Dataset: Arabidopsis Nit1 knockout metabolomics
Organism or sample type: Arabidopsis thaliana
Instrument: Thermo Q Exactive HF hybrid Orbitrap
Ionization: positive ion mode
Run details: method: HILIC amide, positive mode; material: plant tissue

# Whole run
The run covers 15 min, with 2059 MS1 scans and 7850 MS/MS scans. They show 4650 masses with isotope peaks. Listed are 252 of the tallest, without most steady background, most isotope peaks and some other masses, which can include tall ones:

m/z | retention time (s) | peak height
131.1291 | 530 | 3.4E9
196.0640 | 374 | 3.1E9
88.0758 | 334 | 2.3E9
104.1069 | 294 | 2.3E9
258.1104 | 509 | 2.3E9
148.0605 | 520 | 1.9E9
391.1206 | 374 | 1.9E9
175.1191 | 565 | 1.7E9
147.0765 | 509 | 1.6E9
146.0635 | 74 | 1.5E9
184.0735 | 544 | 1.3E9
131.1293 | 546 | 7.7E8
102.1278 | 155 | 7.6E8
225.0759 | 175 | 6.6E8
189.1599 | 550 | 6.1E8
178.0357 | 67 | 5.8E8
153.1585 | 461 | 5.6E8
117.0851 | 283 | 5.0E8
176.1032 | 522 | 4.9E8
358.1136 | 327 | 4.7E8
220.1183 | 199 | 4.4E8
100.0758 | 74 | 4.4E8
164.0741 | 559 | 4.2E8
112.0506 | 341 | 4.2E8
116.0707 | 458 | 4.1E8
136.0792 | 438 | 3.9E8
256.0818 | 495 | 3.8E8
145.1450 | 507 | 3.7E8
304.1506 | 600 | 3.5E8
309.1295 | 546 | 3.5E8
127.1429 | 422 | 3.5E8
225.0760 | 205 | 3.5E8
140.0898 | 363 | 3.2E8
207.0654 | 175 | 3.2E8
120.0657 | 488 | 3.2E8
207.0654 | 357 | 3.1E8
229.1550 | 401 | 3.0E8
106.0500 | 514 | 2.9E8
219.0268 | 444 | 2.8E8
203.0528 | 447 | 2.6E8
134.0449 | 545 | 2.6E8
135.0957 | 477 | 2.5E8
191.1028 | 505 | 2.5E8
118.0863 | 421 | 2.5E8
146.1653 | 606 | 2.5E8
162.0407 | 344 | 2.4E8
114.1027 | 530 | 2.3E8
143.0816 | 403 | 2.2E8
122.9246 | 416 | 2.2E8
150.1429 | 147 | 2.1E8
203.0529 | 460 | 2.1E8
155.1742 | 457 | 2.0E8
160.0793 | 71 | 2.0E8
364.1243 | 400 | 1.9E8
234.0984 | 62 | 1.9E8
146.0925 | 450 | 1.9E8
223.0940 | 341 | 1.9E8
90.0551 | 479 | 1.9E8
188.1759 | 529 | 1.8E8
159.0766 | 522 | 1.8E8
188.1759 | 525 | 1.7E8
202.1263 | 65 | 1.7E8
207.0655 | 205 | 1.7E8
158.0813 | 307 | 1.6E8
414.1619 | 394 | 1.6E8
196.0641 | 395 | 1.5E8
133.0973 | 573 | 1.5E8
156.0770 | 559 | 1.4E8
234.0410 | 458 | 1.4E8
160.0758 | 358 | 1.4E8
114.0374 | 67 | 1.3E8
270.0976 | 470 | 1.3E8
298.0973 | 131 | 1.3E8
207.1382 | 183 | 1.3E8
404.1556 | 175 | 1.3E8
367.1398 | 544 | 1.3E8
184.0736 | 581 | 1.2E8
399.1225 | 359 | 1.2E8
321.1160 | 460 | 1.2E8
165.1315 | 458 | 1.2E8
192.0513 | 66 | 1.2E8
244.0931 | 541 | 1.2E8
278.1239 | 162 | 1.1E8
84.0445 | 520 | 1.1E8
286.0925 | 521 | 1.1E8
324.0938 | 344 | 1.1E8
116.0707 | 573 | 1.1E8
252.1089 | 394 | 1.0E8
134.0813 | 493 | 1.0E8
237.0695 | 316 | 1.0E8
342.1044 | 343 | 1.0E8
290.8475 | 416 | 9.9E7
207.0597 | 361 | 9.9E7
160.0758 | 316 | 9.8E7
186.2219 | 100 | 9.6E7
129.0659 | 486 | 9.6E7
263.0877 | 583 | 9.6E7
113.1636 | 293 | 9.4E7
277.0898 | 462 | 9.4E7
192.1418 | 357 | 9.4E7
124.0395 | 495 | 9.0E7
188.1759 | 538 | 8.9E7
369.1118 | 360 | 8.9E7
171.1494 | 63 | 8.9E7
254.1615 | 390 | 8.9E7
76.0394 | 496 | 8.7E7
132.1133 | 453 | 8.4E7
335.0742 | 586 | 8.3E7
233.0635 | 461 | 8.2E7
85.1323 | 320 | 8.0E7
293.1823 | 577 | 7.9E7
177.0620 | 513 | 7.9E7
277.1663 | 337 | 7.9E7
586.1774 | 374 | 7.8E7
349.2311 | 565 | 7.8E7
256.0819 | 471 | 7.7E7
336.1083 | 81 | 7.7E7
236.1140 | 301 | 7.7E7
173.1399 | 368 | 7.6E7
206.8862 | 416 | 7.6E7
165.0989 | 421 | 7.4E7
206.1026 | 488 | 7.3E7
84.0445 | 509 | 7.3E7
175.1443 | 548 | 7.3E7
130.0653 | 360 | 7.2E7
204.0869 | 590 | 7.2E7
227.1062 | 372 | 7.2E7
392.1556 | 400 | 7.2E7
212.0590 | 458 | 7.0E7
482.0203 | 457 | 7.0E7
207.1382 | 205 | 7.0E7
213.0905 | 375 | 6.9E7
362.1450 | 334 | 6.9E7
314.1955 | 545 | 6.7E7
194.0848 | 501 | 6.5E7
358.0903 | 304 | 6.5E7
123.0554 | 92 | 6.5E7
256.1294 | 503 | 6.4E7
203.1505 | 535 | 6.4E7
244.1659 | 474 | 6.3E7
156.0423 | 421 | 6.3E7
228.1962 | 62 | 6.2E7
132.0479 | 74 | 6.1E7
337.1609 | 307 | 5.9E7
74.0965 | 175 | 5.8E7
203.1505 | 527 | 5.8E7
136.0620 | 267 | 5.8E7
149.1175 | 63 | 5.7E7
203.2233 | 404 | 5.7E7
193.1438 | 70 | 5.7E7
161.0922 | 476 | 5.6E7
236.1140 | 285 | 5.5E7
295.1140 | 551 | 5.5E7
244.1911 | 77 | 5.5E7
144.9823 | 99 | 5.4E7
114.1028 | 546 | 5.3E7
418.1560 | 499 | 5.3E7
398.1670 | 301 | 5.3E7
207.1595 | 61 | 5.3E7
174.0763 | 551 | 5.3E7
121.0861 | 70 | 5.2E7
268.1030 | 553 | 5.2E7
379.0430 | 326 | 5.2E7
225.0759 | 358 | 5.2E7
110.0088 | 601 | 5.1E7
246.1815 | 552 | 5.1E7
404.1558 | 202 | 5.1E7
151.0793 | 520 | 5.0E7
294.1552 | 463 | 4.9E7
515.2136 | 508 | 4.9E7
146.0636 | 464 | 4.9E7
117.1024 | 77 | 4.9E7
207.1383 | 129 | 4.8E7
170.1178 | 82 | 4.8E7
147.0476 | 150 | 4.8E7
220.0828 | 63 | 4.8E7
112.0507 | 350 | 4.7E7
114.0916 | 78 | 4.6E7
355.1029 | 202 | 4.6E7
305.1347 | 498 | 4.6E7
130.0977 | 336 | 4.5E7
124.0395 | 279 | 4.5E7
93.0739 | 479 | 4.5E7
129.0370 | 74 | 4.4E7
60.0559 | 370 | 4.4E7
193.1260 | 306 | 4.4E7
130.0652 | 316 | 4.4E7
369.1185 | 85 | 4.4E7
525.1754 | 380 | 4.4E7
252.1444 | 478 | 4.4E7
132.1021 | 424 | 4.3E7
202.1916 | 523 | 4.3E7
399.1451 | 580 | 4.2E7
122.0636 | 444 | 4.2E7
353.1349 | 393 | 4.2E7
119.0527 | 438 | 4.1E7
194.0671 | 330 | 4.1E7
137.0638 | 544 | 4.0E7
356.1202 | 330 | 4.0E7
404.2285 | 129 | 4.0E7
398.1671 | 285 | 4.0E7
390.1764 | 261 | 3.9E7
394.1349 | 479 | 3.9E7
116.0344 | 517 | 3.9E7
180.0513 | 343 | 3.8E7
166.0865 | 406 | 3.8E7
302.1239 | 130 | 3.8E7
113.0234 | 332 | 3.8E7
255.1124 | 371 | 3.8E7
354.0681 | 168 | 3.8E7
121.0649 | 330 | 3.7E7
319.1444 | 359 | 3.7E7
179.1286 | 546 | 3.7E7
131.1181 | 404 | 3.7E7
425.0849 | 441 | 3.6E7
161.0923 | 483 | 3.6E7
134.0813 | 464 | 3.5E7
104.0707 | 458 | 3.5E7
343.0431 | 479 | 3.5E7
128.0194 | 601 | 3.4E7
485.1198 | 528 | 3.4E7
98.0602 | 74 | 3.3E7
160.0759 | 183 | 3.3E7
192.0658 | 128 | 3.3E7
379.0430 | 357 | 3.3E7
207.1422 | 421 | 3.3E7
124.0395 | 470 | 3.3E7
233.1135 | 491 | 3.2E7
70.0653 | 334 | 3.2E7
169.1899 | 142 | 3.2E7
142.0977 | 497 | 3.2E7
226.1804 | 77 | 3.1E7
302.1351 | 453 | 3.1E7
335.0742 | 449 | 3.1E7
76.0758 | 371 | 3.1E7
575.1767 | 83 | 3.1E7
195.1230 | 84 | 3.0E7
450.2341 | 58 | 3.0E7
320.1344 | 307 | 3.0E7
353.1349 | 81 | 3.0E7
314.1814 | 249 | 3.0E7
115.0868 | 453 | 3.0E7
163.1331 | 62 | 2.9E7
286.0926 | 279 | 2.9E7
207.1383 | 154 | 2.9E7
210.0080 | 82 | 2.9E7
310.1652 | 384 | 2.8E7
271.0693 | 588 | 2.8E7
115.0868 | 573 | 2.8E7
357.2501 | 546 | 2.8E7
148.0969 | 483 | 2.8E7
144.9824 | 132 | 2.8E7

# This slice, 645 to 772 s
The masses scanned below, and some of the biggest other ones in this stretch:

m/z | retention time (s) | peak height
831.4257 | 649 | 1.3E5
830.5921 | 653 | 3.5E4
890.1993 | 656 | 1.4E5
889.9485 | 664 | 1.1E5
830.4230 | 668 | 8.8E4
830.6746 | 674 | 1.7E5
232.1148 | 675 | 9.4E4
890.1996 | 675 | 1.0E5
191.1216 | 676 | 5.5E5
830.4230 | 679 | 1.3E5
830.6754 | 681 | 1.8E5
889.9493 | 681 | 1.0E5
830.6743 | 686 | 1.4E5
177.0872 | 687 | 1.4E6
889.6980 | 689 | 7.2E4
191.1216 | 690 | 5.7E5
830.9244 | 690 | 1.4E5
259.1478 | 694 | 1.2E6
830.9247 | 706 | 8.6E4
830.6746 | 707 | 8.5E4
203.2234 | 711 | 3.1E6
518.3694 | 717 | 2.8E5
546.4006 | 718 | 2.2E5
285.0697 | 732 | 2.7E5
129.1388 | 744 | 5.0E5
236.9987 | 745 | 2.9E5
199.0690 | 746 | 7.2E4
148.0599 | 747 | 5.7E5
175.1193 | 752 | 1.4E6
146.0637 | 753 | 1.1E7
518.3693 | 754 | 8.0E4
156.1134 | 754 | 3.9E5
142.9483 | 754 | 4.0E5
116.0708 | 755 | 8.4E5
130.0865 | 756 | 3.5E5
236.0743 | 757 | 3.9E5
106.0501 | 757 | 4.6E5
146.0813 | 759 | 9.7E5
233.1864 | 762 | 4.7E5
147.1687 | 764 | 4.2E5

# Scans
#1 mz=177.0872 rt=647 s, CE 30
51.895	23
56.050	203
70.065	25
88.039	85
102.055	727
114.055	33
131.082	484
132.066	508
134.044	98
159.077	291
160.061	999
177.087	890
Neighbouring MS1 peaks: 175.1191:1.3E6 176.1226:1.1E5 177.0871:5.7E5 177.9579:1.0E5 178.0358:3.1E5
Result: [M+H]+ of C6H12N2O4, probably 2-[2-aminoethyl(carboxymethyl)amino]acetic acid, NCCN(CC(=O)O)CC(=O)O. Likely class: Carboxylic acids and derivatives.
Chance of each structure for C6H12N2O4 [M+H]+:
- 2-[2-aminoethyl(carboxymethyl)amino]acetic acid, NCCN(CC(=O)O)CC(=O)O (0.71)
- Ethylenediaminediacetic acid, O=C(O)CNCCNCC(=O)O (0.04)
- other (0.25)
Annotated peaks:
- 56.050 C3H6N+
- 88.039 C3H6NO2+
- 102.055 C4H8NO2+
- 131.082 C5H11N2O2+
- 132.066 C5H10NO3+
- 134.044 C4H8NO4+
- 159.077 C6H11N2O3+
- 160.061 C6H10NO4+
- 177.087 C6H13N2O4+ (precursor)

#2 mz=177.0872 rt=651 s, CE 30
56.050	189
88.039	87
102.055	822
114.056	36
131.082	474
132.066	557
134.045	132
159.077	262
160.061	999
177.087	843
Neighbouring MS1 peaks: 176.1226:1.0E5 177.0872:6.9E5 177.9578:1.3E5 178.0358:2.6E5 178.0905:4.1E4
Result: [M+H]+ of C6H12N2O4, probably 2-[2-aminoethyl(carboxymethyl)amino]acetic acid, NCCN(CC(=O)O)CC(=O)O.
Chance of each structure for C6H12N2O4 [M+H]+:
- 2-[2-aminoethyl(carboxymethyl)amino]acetic acid, NCCN(CC(=O)O)CC(=O)O (0.71)
- Ethylenediaminediacetic acid, O=C(O)CNCCNCC(=O)O (0.04)
- other (0.25)
Annotated peaks:
- 56.050 C3H6N+
- 88.039 C3H6NO2+
- 102.055 C4H8NO2+
- 131.082 C5H11N2O2+
- 132.066 C5H10NO3+
- 134.045 C4H8NO4+
- 159.077 C6H11N2O3+
- 160.061 C6H10NO4+
- 177.087 C6H13N2O4+ (precursor)

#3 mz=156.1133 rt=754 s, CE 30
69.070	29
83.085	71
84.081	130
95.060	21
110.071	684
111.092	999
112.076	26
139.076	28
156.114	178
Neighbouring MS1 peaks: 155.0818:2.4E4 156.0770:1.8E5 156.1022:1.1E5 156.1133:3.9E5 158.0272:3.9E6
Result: Ion formula C7H14N3O+; adduct and structure open.
Annotated peaks:
- 83.085 C6H11+
- 84.081 C5H10N+
- 110.071 C5H8N3+
- 111.092 C6H11N2+
- 156.114 C7H14N3O+ (precursor)

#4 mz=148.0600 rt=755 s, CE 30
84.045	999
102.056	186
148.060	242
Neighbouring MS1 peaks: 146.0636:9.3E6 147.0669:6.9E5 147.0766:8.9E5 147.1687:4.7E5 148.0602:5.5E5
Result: glutamic acid, NC(CCC(=O)O)C(=O)O; C5H9NO4, [M+H]+. No standard was run. Likely class: Carboxylic acids and derivatives.
Chance of each structure for C5H9NO4 [M+H]+:
- glutamic acid, NC(CCC(=O)O)C(=O)O (0.94)
- other (0.06)
Annotated peaks:
- 84.045 C4H6NO+
- 102.056 C4H8NO2+
- 148.060 C5H10NO4+ (precursor)

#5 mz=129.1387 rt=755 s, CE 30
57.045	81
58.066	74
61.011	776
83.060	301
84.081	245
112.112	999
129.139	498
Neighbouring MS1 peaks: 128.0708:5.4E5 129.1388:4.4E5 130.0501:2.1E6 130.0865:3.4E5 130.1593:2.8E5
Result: Ion formula C7H17N2+; adduct and structure open. Likely class: Organonitrogen compounds. May be an in-source fragment.
Annotated peaks:
- 57.045 C2H5N2+
- 58.066 C3H8N+
- 84.081 C5H10N+
- 112.112 C7H14N+
- 129.139 C7H17N2+ (precursor)

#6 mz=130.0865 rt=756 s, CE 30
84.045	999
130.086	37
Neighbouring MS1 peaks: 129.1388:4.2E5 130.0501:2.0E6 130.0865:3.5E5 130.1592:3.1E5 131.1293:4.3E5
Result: Ion formula C6H12NO2+; adduct and structure open.
Annotated peaks:
- 84.045 C4H6NO+
- 130.086 C6H12NO2+ (precursor)

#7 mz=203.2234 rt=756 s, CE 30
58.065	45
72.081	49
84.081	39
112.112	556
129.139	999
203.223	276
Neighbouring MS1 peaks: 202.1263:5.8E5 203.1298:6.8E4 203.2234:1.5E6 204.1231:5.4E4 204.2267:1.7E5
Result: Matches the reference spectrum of Spermine. Formula C10H26N4, ion [M+H]+, structure NCCCNCCCCNCCCN. A positional isomer or stereoisomer could give the same spectrum.
Annotated peaks:
- 58.065 C3H8N+
- 72.081 C4H10N+
- 84.081 C5H10N+
- 129.139 C7H17N2+ (*CCCCNCCCN)
- 203.223 C10H27N4+ (precursor)

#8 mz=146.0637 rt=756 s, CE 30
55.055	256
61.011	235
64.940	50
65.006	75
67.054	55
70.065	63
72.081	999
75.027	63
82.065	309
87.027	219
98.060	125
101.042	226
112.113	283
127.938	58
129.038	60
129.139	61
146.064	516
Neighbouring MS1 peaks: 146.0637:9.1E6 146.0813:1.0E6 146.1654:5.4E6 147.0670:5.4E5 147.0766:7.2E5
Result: Ion formula C6H12NOS+; adduct and structure open. Likely class: Sulfoxides.
Annotated peaks:
- 55.055 C4H7+
- 61.011 C2H5S+
- 65.006 CH5OS+
- 67.054 C5H7+
- 70.065 C4H8N+
- 72.081 C4H10N+
- 75.027 C3H7S+
- 82.065 C5H8N+
- 87.027 C4H7S+
- 98.060 C5H8NO+
- 101.042 C5H9S+
- 129.038 C6H9OS+
- 146.064 C6H12NOS+ (precursor)

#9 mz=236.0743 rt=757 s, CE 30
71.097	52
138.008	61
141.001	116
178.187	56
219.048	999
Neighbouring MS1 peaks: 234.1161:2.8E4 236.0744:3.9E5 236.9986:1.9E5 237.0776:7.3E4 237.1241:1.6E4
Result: Ion formula C12H14NO2S+; adduct and structure open.
Annotated peaks:
- 141.001 C6H5O2S+
- 219.048 C12H11O2S+

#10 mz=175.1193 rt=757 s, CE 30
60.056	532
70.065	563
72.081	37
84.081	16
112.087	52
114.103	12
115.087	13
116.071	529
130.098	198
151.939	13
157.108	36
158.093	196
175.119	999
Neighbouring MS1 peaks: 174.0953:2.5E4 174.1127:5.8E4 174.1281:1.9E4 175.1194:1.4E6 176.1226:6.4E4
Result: [M+H]+, C6H14N4O2, NC(N)=NCCCC(N)C(=O)O, Arginine [level 2].
Annotated peaks:
- 70.065 C4H8N+
- 72.081 C4H10N+
- 112.087 C5H10N3+
- 114.103 C5H12N3+
- 115.087 C5H11N2O+
- 116.071 C5H10NO2+ (*CCCC(N)C(=O)O)
- 130.098 C5H12N3O+
- 157.108 C6H13N4O+
- 158.093 C6H12N3O2+
- 175.119 C6H15N4O2+ (precursor)

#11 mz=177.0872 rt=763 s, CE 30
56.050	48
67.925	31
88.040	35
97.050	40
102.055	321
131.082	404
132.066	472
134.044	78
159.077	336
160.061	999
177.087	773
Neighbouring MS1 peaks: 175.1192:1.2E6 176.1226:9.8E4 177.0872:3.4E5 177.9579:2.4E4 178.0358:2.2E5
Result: [M+H]+ of C6H12N2O4, probably 2-[2-aminoethyl(carboxymethyl)amino]acetic acid, NCCN(CC(=O)O)CC(=O)O.
Chance of each structure for C6H12N2O4 [M+H]+:
- 2-[2-aminoethyl(carboxymethyl)amino]acetic acid, NCCN(CC(=O)O)CC(=O)O (0.71)
- Ethylenediaminediacetic acid, O=C(O)CNCCNCC(=O)O (0.04)
- other (0.25)
Annotated peaks:
- 56.050 C3H6N+
- 102.055 C4H8NO2+
- 131.082 C5H11N2O2+
- 132.066 C5H10NO3+
- 134.044 C4H8NO4+
- 159.077 C6H11N2O3+
- 160.061 C6H10NO4+
- 177.087 C6H13N2O4+ (precursor)

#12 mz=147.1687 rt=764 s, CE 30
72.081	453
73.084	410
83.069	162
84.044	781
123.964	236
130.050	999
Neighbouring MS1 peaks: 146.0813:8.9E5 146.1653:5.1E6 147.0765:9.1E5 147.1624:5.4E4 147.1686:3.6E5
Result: Ion formula C7H20N3+; adduct and structure open. The selected precursor is its M+1 isotope peak. The spectrum may be mixed.

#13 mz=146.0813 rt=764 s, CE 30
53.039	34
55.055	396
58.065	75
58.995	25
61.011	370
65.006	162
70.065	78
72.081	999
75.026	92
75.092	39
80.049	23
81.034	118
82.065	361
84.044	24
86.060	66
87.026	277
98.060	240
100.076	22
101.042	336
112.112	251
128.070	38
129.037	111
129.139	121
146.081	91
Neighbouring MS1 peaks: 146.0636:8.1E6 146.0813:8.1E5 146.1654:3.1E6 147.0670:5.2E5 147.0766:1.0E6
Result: Ion C6H12NO3+, likely [M+H]+ of C6H11NO3; structure open. The spectrum may be mixed.
Chance of each structure for C6H11NO3 [M+H]+:
- 2-formamido-3-methylbutanoic acid, CC(C)C(NC=O)C(=O)O (0.07)
- 3-amino-4-methyl-2-oxopentanoic acid, CC(C)C(N)C(=O)C(=O)O (0.05)
- N-Isobutyrylglycine, CC(C)C(=O)NCC(=O)O (0.04)
- other (0.84)
Annotated peaks:
- 55.055 C4H7+
- 58.065 C3H8N+
- 70.065 C4H8N+
- 72.081 C4H10N+
- 81.034 C5H5O+
- 82.065 C5H8N+
- 86.060 C4H8NO+
- 98.060 C5H8NO+
- 146.081 C6H12NO3+ (precursor)

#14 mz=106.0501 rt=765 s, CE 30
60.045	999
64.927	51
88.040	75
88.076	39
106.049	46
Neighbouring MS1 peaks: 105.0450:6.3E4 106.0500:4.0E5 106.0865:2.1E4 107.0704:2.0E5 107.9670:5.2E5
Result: Tentatively SERINE, NC(CO)C(=O)O (C3H7NO3, [M+H]+).
Chance of each structure for C3H7NO3 [M+H]+:
- SERINE, NC(CO)C(=O)O (0.62)
- other (0.38)
Annotated peaks:
- 60.045 C2H6NO+
- 88.040 C3H6NO2+
- 106.049 C3H8NO3+ (precursor)

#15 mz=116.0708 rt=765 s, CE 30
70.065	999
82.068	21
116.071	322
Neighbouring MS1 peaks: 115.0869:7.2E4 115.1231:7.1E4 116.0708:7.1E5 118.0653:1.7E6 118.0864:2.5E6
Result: Ion C5H10NO2+, likely [M+H]+ of C5H9NO2; structure open. Likely class: Carboxylic acids and derivatives. This scan alone may not settle the call.
Chance of each structure for C5H9NO2 [M+H]+:
- Proline, O=C(O)C1CCCN1 (0.32)
- other (0.68)
Annotated peaks:
- 70.065 C4H8N+
- 116.071 C5H10NO2+ (precursor)

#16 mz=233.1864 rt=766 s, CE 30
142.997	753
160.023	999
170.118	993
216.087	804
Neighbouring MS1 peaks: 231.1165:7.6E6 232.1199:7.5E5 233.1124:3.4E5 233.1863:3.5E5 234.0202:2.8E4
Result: Ion formula probably C11H25N2O3+. Much of the strong signal is not assigned to this ion. The spectrum may be mixed.

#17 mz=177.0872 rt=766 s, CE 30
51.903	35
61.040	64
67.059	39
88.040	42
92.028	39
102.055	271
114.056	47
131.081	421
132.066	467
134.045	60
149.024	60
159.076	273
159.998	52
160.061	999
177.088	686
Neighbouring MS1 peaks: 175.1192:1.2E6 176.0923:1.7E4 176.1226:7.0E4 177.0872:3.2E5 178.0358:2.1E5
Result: [M+H]+ of C6H12N2O4, probably 2-[2-aminoethyl(carboxymethyl)amino]acetic acid, NCCN(CC(=O)O)CC(=O)O.
Chance of each structure for C6H12N2O4 [M+H]+:
- 2-[2-aminoethyl(carboxymethyl)amino]acetic acid, NCCN(CC(=O)O)CC(=O)O (0.70)
- Ethylenediaminediacetic acid, O=C(O)CNCCNCC(=O)O (0.04)
- other (0.26)
Annotated peaks:
- 88.040 C3H6NO2+
- 102.055 C4H8NO2+
- 114.056 C5H8NO2+
- 131.081 C5H11N2O2+
- 132.066 C5H10NO3+
- 134.045 C4H8NO4+
- 159.076 C6H11N2O3+
- 160.061 C6H10NO4+
- 177.088 C6H13N2O4+ (precursor)

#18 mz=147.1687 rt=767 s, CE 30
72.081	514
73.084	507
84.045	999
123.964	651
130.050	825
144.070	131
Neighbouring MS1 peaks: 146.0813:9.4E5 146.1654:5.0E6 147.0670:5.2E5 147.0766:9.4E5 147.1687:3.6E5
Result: Ion formula C7H20N3+; adduct and structure open. The selected precursor is its M+1 isotope peak. The spectrum may be mixed.

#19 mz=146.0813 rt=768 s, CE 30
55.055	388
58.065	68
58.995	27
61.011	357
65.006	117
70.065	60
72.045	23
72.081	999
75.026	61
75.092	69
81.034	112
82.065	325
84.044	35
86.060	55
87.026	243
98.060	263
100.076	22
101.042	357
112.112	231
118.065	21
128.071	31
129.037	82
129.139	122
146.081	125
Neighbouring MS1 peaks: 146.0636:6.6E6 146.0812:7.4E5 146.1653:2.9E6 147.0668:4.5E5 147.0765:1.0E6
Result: Ion C6H12NO3+, likely [M+H]+ of C6H11NO3; structure open. The spectrum may be mixed.
Chance of each structure for C6H11NO3 [M+H]+:
- 2-formamido-3-methylbutanoic acid, CC(C)C(NC=O)C(=O)O (0.07)
- 3-amino-4-methyl-2-oxopentanoic acid, CC(C)C(N)C(=O)C(=O)O (0.05)
- N-Isobutyrylglycine, CC(C)C(=O)NCC(=O)O (0.04)
- other (0.84)
Annotated peaks:
- 55.055 C4H7+
- 58.065 C3H8N+
- 70.065 C4H8N+
- 72.081 C4H10N+
- 81.034 C5H5O+
- 82.065 C5H8N+
- 86.060 C4H8NO+
- 98.060 C5H8NO+
- 146.081 C6H12NO3+ (precursor)

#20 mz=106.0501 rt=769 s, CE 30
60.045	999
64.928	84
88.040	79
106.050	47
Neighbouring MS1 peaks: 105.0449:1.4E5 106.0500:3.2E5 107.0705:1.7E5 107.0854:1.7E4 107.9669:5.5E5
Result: Tentatively SERINE, NC(CO)C(=O)O (C3H7NO3, [M+H]+).
Chance of each structure for C3H7NO3 [M+H]+:
- SERINE, NC(CO)C(=O)O (0.62)
- other (0.38)
Annotated peaks:
- 60.045 C2H6NO+
- 88.040 C3H6NO2+
- 106.050 C3H8NO3+ (precursor)

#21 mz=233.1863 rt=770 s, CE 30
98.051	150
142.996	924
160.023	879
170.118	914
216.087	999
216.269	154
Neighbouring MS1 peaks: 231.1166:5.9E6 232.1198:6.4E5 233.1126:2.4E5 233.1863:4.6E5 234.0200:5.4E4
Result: Ion formula probably C11H25N2O3+. Much of the strong signal is not assigned to this ion.

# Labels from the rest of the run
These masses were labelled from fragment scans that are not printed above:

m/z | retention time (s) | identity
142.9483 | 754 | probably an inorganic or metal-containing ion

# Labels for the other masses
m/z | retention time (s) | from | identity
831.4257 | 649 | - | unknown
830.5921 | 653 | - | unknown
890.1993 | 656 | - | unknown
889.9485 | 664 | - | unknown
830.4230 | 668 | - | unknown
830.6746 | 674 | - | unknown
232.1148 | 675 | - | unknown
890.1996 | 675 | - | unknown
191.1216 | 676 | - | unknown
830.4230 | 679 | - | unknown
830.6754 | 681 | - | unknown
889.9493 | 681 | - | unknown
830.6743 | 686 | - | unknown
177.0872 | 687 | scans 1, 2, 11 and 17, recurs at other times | likely 2-[2-aminoethyl(carboxymethyl)amino]acetic acid, C6H12N2O4 [M+H]+, usually a lab contaminant (perhaps background, or a peak's tail)
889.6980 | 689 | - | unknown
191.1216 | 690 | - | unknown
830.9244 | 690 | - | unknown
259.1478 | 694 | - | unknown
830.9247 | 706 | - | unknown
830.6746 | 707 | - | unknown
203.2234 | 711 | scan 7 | putatively Spermine, C10H26N4 [M+H]+
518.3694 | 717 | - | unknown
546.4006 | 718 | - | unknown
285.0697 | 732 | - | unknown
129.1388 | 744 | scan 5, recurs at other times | C7H17N2+ (perhaps background, or a peak's tail)
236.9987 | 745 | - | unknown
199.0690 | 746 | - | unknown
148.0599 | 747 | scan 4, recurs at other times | glutamic acid, C5H9NO4 [M+H]+ (perhaps background, or a peak's tail)
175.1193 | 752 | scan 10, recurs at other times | putatively Arginine, C6H14N4O2 [M+H]+ (perhaps background, or a peak's tail)
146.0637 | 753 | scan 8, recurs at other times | C6H12NOS+ (perhaps background, or a peak's tail)
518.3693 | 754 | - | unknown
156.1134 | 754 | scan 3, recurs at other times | C7H14N3O+ (perhaps background, or a peak's tail)
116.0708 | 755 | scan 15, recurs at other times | probably C5H9NO2 [M+H]+ (perhaps background, or a peak's tail)
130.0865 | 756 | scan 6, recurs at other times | C6H12NO2+ (perhaps background, or a peak's tail)
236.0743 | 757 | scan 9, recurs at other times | C12H14NO2S+ (perhaps background, or a peak's tail)
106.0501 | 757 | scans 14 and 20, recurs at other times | tentatively SERINE, C3H7NO3 [M+H]+ (perhaps background, or a peak's tail)
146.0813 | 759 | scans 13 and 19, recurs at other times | probably C6H11NO3 [M+H]+ (the spectrum may be mixed) (perhaps background, or a peak's tail)
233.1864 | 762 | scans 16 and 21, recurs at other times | tentatively C11H25N2O3+ (the spectrum may be mixed) (perhaps background, or a peak's tail)
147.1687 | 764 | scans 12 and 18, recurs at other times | perhaps an isotope peak of C7H20N3+ (perhaps background, or a peak's tail)